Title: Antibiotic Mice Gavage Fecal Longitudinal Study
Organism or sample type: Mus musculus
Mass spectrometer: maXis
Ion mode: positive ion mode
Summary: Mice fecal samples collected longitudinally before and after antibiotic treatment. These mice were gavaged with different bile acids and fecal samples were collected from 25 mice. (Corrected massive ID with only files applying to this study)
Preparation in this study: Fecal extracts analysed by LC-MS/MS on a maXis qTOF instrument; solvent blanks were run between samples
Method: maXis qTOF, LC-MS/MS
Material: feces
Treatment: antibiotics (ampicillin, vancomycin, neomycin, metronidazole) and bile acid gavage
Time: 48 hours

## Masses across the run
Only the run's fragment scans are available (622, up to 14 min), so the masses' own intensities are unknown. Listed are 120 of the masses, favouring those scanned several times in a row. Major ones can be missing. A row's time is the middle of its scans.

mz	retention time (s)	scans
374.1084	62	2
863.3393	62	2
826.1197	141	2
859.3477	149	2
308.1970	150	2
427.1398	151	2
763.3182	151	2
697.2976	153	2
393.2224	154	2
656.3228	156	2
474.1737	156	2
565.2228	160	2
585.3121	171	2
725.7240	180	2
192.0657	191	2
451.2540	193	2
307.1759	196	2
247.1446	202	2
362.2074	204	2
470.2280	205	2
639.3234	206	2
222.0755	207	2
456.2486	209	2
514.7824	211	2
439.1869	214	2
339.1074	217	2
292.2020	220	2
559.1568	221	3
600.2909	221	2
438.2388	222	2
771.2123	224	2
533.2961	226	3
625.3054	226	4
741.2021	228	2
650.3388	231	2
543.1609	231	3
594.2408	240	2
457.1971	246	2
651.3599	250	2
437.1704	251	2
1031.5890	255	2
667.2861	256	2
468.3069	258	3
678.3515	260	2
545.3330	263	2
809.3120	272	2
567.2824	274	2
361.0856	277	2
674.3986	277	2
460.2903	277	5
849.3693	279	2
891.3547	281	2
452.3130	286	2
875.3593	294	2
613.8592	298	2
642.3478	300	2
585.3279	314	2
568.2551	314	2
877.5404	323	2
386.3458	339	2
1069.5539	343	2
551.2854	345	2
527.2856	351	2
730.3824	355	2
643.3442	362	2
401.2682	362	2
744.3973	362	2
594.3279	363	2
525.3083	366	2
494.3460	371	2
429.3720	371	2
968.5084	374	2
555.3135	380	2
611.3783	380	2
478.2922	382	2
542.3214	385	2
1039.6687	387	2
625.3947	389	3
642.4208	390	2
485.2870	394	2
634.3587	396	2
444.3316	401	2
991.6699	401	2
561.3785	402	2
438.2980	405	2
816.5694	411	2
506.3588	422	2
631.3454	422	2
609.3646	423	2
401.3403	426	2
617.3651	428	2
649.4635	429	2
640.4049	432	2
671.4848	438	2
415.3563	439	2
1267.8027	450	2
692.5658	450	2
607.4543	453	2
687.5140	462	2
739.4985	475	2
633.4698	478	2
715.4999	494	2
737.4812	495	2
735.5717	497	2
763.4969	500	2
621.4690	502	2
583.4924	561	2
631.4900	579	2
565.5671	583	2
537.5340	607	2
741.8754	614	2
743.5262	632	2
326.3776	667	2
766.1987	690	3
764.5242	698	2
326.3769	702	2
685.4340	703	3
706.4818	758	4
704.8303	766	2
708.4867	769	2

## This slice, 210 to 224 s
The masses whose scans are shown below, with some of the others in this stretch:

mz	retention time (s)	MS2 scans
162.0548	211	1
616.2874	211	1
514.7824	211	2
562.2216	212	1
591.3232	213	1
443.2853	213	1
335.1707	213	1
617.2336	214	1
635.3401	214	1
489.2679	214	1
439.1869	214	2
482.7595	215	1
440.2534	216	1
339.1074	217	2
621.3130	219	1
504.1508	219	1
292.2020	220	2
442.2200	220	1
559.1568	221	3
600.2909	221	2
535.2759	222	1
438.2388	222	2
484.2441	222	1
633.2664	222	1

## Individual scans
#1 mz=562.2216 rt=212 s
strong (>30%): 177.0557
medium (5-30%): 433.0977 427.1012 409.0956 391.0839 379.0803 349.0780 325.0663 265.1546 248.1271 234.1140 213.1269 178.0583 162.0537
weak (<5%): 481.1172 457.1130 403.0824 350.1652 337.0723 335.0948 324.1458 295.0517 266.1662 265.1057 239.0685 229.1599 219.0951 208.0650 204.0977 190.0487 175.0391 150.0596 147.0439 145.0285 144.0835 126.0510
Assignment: C27H36N3O8S+; most likely C27H35N3O8S as [M+H]+. No structure assigned. Class: Cinnamic acids and derivatives.
Fragment ions: 409.0956 C19H21O8S+; 391.0839 C19H19O7S+; 325.0663 C13H13N2O8+; 265.1546 C14H21N2O3+; 248.1271 C14H18NO3+; 213.1269 C15H17O+; 190.0487 C10H8NO3+; 162.0537 C9H8NO2+; 145.0285 C9H5O2+
Chance of each structure for C27H35N3O8S [M+H]+: COc1cc(C=CC(=O)NCCCCNC(=O)CC(SCC(N)C(=O)O)c2ccc(O)c(OC)c2)ccc1O (in silico): 0.17; not listed: 0.83

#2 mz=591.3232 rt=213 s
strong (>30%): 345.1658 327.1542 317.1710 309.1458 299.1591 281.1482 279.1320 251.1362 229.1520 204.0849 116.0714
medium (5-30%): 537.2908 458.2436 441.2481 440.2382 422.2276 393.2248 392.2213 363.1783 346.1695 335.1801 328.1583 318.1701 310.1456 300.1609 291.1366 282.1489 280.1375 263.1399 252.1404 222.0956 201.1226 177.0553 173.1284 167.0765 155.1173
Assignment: C26H47N4O11+; most likely C26H46N4O11 as [M+H]+. No structure assigned.
Fragment ions: 537.2908 C26H41N4O8+; 440.2382 C21H34N3O7+; 422.2276 C23H34O7+•; 345.1658 C15H25N2O7+; 335.1801 C14H27N2O7+; 327.1542 C15H23N2O6+; 318.1701 C18H24NO4+; 317.1710 C14H25N2O6+; 310.1456 C22H18N2+•; 309.1458 C18H19N3O2+•; 299.1591 C14H23N2O5+; 291.1366 C20H19O2+; 281.1482 C14H21N2O4+; 201.1226 C9H17N2O3+; 177.0553 C10H9O3+; 173.1284 C8H17N2O2+; 155.1173 C8H15N2O+

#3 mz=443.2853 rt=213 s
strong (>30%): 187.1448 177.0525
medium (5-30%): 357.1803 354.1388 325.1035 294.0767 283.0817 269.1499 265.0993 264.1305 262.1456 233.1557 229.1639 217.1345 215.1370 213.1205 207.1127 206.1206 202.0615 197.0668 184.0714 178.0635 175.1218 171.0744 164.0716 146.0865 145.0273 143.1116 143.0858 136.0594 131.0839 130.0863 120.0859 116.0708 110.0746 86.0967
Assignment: Tentative composition C21H39N4O6+. This scan alone may not settle the call.

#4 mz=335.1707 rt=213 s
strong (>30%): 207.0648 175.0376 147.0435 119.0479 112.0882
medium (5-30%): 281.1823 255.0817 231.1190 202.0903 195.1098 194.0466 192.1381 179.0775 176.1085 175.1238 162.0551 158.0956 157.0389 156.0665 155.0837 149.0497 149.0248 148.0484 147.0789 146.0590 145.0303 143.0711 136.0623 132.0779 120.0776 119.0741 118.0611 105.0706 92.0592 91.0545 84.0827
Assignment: By mass alone: 158.0956 C11H12N+, 91.0545 C7H7+.

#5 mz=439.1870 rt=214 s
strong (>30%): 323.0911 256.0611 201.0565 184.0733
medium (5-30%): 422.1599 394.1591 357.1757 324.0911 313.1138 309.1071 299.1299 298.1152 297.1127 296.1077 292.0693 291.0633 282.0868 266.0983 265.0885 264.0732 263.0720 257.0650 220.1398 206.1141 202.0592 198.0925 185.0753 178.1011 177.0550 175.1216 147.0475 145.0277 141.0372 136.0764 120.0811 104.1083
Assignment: Losses from the precursor: NH3 to 422.1599. By mass alone: 120.0811 C8H10N+.

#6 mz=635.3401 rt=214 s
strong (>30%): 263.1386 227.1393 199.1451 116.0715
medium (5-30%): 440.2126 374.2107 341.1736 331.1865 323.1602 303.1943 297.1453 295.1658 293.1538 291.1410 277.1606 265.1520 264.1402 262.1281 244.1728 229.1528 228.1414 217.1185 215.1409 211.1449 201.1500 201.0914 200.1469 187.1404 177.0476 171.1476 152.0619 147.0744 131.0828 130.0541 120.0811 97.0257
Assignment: By mass alone: 120.0811 C8H10N+.

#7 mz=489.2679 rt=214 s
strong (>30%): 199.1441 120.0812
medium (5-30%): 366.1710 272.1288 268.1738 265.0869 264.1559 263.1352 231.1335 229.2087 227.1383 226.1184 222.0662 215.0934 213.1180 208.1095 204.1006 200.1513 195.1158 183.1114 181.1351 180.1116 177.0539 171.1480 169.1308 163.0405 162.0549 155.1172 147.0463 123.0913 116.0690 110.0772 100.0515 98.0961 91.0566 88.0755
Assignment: By mass alone: 123.0913 C7H11N2+, 120.0812 C8H10N+, 98.0961 C6H12N+, 88.0755 C4H10NO+.

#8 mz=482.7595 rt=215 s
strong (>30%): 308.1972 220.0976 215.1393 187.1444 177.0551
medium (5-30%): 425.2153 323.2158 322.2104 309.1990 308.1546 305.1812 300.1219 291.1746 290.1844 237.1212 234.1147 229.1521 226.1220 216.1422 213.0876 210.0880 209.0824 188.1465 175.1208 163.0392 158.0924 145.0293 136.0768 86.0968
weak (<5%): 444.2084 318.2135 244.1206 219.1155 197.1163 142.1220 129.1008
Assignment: By mass alone: 158.0924 C6H12N3O2+, 86.0968 C5H12N+.

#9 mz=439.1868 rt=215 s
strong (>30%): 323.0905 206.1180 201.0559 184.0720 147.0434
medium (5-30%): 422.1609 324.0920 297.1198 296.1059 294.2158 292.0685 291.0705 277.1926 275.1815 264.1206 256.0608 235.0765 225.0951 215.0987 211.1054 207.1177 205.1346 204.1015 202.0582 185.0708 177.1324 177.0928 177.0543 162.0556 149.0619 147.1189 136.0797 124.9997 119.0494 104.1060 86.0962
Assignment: By mass alone: 86.0962 C5H12N+.

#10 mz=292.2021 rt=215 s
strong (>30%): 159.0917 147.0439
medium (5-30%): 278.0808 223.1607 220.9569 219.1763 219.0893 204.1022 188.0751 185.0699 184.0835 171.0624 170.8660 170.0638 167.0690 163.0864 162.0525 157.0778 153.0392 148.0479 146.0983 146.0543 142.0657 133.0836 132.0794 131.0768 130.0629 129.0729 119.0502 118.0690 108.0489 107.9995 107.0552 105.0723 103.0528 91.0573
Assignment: Tentative composition C16H26N3O2+.
Fragment ions: 204.1022 C12H14NO2+; 163.0864 C9H11N2O+; 159.0917 C10H11N2+; 147.0439 C9H7O2+; 142.0657 C10H8N+
Chance of each structure for C16H25N3O2 [M+H]+: p-Coumaroyl spermidine, NCCCNCCCCNC(=O)C=Cc1ccc(O)cc1: 0.12; NCCCCNCCCNC(=O)C=Cc1ccc(O)cc1 (in silico): 0.06; NCCCCNCCCNC(=O)C=Cc1cccc(O)c1 (in silico): 0.03; not listed: 0.79

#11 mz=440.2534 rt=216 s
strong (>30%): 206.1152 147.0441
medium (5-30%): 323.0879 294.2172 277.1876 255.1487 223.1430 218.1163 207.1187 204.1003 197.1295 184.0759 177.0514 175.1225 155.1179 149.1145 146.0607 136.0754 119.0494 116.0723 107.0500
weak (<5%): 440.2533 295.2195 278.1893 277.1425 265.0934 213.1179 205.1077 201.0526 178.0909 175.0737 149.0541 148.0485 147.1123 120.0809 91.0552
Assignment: C25H34N3O4+; most likely C25H33N3O4 as [M+H]+. No structure assigned. This scan alone may not settle the call.
Fragment ions: 440.2533 precursor; 294.2172 C16H28N3O2+; 255.1487 C16H19N2O+; 223.1430 C12H19N2O2+; 218.1163 C13H16NO2+; 184.0759 C12H10NO+; 175.1225 C11H15N2+; 155.1179 C8H15N2O+; 147.0441 C9H7O2+; 146.0607 C9H8NO+; 136.0754 C8H10NO+; 119.0494 C8H7O+
Chance of each structure for C25H33N3O4 [M+H]+: O=C(C=Cc1ccc(O)cc1)NCCCCNCCCNC(=O)CCc1ccc(O)cc1 (in silico): 0.09; O=C(C=Cc1ccc(O)cc1)NCCCNCCCCNC(=O)CCc1ccc(O)cc1 (in silico): 0.04; not listed: 0.87

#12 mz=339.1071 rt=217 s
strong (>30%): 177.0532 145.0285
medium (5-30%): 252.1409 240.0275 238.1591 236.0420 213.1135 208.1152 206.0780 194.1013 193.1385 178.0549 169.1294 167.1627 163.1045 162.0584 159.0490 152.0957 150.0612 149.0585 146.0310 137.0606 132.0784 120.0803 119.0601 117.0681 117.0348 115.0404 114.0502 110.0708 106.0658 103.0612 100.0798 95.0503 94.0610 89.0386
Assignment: C16H19O8+; most likely C16H18O8 as [M+H]+. No structure assigned.

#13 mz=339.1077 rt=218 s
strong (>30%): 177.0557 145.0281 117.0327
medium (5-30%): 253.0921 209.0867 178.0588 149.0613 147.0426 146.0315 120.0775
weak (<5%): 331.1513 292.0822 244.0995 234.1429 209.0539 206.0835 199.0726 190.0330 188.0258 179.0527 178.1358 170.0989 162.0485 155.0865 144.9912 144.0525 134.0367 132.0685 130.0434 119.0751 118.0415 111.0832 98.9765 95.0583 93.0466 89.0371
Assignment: Composition C16H19O8+; not identified further. This scan alone may not settle the call.

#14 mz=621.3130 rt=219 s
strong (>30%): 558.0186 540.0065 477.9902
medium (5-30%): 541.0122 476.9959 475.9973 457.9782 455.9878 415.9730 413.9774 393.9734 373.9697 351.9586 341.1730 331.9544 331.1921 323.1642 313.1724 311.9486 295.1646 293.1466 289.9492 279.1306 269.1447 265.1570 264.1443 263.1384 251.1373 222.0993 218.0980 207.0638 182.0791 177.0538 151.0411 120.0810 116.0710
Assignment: By mass alone: 120.0810 C8H10N+, 116.0710 C5H10NO2+.

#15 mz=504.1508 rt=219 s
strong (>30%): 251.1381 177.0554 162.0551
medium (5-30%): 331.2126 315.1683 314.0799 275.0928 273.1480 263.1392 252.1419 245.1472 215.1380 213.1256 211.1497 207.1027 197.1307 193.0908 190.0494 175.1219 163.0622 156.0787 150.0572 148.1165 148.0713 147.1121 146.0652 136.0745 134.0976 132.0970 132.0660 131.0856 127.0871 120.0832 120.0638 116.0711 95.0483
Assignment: Tentative composition C24H26NO11+. This scan alone may not settle the call.

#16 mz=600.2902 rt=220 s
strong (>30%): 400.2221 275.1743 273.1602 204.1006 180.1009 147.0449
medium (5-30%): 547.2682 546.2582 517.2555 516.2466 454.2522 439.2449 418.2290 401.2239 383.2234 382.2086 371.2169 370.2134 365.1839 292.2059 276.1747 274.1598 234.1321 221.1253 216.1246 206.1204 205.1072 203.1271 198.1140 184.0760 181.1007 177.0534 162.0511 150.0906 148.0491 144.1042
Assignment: C31H42N3O9+; most likely C31H41N3O9 as [M+H]+. No structure assigned.
Fragment ions: 546.2582 C31H36N3O6+; 516.2466 C30H34N3O5+; 454.2522 C22H36N3O7+; 418.2290 C19H34N2O8+•; 400.2221 C22H30N3O4+; 382.2086 C19H30N2O6+•; 365.1839 C22H25N2O3+; 292.2059 C21H26N+; 276.1747 C20H22N+; 275.1743 C16H23N2O2+; 273.1602 C16H21N2O2+; 216.1246 C13H16N2O+•; 205.1072 C9H17O5+; 204.1006 C12H14NO2+; 203.1271 C10H19O4+; 198.1140 C13H14N2+•; 184.0760 C12H10NO+; 181.1007 C14H13+; 180.1009 C10H14NO2+; 177.0534 C10H9O3+; 162.0511 C4H8N3O4+; 150.0906 C9H12NO+
Chance of each structure for C31H41N3O9 [M+H]+: O=C(C=Cc1ccc(O)cc1)NCCCN(CCCCNCC(=O)C(O)C(O)C(O)CO)C(=O)C=Cc1ccc(O)cc1 (in silico): 0.14; not listed: 0.86

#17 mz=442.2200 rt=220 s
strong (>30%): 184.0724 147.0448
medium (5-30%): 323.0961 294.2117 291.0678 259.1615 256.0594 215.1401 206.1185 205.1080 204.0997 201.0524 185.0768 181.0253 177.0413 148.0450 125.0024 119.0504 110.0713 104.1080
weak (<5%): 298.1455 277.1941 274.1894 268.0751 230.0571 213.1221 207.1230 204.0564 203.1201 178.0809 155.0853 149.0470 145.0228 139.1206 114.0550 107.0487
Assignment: A weak lead: LPC 10:1;O2, C18H36NO9P, [M+H]+.
Fragment ions: 230.0571 C9H13NO4P+; 201.0524 C5H14O6P+; 184.0724 C5H15NO4P+; 181.0253 C5H10O5P+; 155.0853 C12H11+; 107.0487 C7H7O+

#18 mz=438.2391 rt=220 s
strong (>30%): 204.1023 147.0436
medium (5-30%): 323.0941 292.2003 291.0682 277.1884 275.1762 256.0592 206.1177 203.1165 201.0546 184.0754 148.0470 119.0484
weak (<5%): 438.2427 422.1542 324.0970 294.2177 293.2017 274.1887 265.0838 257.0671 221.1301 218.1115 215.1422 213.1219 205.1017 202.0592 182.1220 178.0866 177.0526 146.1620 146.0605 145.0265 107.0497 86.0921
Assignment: Tentatively Dicoumaroyl Spermidine, O=C(C=Cc1ccc(O)cc1)NCCCCNCCCNC(=O)C=Cc1ccc(O)cc1 or a related isomer (C25H31N3O4, [M+H]+).
Fragment ions: 438.2427 precursor; 292.2003 C16H26N3O2+; 256.0592 C14H10NO4+; 206.1177 C12H16NO2+; 205.1017 C16H13+; 204.1023 C12H14NO2+; 203.1165 C12H15N2O+; 201.0546 C12H9O3+; 184.0754 C12H10NO+; 178.0866 C10H12NO2+; 147.0436 C9H7O2+; 119.0484 C8H7O+; 107.0497 C7H7O+
Chance of each structure for C25H31N3O4 [M+H]+: Dicoumaroyl Spermidine, O=C(C=Cc1ccc(O)cc1)NCCCCNCCCNC(=O)C=Cc1ccc(O)cc1: 0.27; O=C1CC(c2ccc(O)cc2)NCCCN(C(=O)C=Cc2ccc(O)cc2)CCCCN1: 0.11; O=C1CC(c2ccc(O)cc2)NCCCCN(C(=O)C=Cc2ccc(O)cc2)CCCN1 (in silico): 0.03; not listed: 0.59

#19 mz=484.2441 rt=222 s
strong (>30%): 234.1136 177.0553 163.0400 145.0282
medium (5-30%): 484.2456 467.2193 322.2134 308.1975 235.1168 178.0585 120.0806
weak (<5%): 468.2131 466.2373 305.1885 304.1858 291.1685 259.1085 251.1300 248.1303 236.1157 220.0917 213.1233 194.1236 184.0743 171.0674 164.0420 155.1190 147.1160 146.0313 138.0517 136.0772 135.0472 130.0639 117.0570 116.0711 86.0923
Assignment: Composition C26H34N3O6+; not identified further.

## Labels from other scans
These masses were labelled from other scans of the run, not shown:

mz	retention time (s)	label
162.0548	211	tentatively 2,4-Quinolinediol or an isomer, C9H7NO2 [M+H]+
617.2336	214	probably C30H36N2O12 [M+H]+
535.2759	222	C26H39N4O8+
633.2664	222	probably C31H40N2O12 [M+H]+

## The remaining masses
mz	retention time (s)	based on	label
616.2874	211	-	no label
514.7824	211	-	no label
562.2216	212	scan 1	probably C27H35N3O8S [M+H]+
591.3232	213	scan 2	probably C26H46N4O11 [M+H]+
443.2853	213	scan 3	tentatively C21H39N4O6+
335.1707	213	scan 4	no label
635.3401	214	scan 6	no label
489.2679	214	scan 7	no label
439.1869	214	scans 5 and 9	no label
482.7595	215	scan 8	no label
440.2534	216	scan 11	probably C25H33N3O4 [M+H]+
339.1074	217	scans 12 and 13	probably C16H18O8 [M+H]+
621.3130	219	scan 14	no label
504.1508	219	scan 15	tentatively C24H26NO11+
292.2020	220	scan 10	tentatively C16H26N3O2+
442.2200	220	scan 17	tentatively LPC 10:1;O2, C18H36NO9P [M+H]+
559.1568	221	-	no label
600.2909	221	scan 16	probably C31H41N3O9 [M+H]+
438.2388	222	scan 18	tentatively Dicoumaroyl Spermidine or an isomer, C25H31N3O4 [M+H]+
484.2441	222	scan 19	probably C26H34N3O6+